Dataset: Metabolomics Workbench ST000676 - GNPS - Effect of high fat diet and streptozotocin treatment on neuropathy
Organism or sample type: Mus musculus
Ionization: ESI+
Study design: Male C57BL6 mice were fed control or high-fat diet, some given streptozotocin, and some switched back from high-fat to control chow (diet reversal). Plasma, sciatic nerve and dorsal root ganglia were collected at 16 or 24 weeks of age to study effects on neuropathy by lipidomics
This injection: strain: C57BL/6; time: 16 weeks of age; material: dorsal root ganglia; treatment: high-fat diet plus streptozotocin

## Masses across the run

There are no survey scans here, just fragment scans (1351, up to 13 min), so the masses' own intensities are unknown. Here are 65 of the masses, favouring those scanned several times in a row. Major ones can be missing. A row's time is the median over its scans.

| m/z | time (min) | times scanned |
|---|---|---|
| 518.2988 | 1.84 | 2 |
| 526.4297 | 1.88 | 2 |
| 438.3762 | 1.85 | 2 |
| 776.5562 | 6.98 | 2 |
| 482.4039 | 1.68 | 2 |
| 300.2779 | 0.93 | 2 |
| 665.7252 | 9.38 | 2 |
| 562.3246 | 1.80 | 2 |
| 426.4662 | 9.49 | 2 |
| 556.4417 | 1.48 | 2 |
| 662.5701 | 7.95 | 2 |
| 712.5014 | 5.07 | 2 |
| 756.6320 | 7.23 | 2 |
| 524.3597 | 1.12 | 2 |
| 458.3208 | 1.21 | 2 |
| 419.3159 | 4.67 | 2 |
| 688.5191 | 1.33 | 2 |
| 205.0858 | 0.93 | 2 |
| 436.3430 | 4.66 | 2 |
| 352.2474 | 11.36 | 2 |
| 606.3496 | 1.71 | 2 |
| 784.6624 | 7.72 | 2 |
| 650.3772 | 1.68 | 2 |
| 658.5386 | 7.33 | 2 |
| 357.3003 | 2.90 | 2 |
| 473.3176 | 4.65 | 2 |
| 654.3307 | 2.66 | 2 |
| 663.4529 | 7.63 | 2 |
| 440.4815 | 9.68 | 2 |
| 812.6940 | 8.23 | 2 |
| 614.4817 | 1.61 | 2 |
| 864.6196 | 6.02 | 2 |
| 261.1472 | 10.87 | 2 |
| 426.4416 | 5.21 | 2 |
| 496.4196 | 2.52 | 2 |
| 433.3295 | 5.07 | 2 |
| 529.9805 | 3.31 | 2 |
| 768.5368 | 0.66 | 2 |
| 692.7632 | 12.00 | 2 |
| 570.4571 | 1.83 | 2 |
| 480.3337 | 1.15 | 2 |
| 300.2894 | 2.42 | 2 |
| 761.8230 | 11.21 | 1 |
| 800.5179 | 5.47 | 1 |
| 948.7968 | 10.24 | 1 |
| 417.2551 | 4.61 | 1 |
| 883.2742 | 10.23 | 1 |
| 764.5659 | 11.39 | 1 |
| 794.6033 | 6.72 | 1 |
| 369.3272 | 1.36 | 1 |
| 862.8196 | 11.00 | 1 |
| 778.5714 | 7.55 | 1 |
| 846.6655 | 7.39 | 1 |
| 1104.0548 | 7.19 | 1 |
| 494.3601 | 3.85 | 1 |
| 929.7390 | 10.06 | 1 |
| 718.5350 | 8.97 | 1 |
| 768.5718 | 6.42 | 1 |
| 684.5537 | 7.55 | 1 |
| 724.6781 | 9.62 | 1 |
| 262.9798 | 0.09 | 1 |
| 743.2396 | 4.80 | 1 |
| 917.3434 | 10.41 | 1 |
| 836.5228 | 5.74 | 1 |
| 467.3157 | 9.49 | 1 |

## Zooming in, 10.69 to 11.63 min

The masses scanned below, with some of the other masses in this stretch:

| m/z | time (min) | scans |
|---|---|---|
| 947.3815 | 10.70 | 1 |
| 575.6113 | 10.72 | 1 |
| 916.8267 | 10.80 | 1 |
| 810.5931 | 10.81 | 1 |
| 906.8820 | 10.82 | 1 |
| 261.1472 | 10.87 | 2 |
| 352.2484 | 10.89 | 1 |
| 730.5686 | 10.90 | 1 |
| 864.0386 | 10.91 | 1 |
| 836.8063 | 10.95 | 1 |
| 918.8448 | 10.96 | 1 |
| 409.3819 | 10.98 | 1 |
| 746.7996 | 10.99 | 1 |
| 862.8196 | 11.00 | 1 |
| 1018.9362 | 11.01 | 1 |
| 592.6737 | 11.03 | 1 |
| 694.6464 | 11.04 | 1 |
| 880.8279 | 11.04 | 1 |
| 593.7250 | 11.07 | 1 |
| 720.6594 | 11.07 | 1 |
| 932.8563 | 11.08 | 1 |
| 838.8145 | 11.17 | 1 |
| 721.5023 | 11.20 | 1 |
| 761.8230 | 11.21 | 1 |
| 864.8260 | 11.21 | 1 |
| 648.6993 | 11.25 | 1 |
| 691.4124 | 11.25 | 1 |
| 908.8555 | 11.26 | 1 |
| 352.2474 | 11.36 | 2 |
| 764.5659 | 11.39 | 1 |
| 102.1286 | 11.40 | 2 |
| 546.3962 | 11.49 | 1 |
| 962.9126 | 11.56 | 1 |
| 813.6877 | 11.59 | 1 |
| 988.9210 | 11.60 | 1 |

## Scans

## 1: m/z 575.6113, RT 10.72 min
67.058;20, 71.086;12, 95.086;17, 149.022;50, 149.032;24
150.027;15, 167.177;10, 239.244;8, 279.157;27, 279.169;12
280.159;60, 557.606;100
Ion formula probably C40H79O+.

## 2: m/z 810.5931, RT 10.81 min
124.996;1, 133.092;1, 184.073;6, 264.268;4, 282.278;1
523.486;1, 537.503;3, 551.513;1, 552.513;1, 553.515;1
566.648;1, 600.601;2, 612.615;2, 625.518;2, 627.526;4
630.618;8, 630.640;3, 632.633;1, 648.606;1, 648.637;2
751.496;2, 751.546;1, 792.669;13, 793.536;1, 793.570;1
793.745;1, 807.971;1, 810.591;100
Ion formula probably C44H86NNaO8P+. Confidence 0.60.
Fragment ions: 810.591 C44H86NNaO8P+ precursor | 793.570 C44H83NaO8P+ (NH3 lost) | 600.601 C39H79NNaO+ | 552.513 C36H67NNaO+ | 551.513 C37H68NaO+ | 537.503 C36H66NaO+ | 523.486 C35H64NaO+ | 282.278 C18H36NO+

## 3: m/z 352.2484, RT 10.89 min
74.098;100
Composition C20H34NO4+; not identified further. A better scan would help confirm this.

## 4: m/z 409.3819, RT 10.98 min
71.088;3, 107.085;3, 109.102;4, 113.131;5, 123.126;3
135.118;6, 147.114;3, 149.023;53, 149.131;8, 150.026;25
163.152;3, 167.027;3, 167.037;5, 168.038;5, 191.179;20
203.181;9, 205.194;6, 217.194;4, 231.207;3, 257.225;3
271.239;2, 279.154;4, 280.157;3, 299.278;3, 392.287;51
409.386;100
Low-mass fragments fit 135.118 C10H15+, 109.102 C8H13+.

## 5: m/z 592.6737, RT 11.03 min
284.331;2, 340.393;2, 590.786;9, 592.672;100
Ion formula probably C41H86N+. A better scan would help confirm this.

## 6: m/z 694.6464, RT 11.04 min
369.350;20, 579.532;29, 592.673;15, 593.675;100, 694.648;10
Reads as inorganic or metal-containing ion. Confidence 0.80.

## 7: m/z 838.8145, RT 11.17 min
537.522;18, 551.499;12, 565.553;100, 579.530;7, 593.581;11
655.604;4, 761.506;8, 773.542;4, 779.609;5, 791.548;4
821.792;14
Ion formula probably C53H108NO5+.
Fragment ions: 821.792 C53H105O5+ (NH3 lost) | 565.553 C37H73O3+ | 537.522 C35H69O3+

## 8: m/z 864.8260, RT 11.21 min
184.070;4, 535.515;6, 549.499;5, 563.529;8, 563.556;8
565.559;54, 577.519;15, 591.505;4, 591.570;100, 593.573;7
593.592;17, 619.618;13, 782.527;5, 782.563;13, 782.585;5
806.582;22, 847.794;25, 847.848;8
Ion formula probably C55H108NO5+. What was isolated is the M+2 isotope of that ion. Confidence 0.81.

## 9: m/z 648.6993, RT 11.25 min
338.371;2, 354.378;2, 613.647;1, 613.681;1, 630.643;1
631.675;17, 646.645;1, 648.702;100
Ion formula probably C44H90NO+. Confidence 0.76.
Fragment ions: 648.702 C44H90NO+ precursor | 631.675 C44H87O+ (NH3 lost)

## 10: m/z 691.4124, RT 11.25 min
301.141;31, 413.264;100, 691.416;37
Ion formula probably C40H60NaO8+. A better scan would help confirm this. Confidence 0.60.
Fragment ions: 691.416 C40H60NaO8+ precursor | 413.264 C24H38NaO4+

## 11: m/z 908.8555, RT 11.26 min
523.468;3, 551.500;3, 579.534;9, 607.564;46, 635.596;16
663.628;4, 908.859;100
Ion formula probably C57H114NO6+.
Fragment ions: 908.859 C57H114NO6+ precursor | 663.628 C43H83O4+ | 635.596 C41H79O4+ | 607.564 C39H75O4+ | 579.534 C37H71O4+ | 551.500 C35H67O4+ | 523.468 C33H63O4+

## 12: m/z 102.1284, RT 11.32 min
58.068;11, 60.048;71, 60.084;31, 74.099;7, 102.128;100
Ion formula probably C6H16N+.

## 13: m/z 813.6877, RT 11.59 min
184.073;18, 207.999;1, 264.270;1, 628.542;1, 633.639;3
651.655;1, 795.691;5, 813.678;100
C47H94N2O6P+; most likely C47H93N2O6P as [M+H]+. No structure assigned. Confidence 0.93. Class: Sphingolipids.
Fragment ions: 813.678 C47H94N2O6P+ precursor | 633.639 C46H81+ | 628.542 C37H75NO4P+ (C10H19NO2 lost) | 264.270 C18H34N+ | 184.073 C5H15NO4P+

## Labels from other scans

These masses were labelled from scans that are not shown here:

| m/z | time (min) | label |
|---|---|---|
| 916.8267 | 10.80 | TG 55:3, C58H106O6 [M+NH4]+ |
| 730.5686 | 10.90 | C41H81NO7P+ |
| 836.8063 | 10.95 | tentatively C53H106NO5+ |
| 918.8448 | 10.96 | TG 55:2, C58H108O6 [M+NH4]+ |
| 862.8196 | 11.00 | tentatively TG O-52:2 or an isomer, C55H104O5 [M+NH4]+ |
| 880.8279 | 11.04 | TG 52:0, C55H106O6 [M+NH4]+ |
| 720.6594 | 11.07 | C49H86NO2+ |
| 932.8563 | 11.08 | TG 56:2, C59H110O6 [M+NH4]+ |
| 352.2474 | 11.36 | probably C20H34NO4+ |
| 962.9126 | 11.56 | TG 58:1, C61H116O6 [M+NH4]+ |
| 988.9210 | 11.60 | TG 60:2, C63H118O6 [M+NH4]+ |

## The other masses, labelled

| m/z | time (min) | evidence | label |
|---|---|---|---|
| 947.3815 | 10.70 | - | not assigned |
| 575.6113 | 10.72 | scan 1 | tentatively C40H79O+ |
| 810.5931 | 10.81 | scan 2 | tentatively C44H86NNaO8P+ |
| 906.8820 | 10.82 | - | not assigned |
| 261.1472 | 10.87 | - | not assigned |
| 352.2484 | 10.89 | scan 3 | probably C20H34NO4+ |
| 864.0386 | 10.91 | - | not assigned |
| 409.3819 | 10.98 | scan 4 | not assigned |
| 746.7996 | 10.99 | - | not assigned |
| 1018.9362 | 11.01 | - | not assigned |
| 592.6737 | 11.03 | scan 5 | tentatively C41H86N+ |
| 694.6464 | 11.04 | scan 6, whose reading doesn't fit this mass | not assigned |
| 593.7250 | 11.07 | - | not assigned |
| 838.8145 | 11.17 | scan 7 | tentatively C53H108NO5+ |
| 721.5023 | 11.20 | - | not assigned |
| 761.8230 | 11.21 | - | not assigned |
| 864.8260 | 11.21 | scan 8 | perhaps an isotope peak of C55H108NO5+ |
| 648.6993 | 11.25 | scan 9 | tentatively C44H90NO+ |
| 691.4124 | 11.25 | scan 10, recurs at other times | tentatively C40H60NaO8+ (perhaps background, or a peak's tail) |
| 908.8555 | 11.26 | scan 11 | tentatively C57H114NO6+ |
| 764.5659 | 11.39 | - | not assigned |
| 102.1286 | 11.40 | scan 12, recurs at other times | tentatively C6H16N+ (perhaps background, or a peak's tail) |
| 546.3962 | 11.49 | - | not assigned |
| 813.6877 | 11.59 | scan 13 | probably C47H93N2O6P [M+H]+ |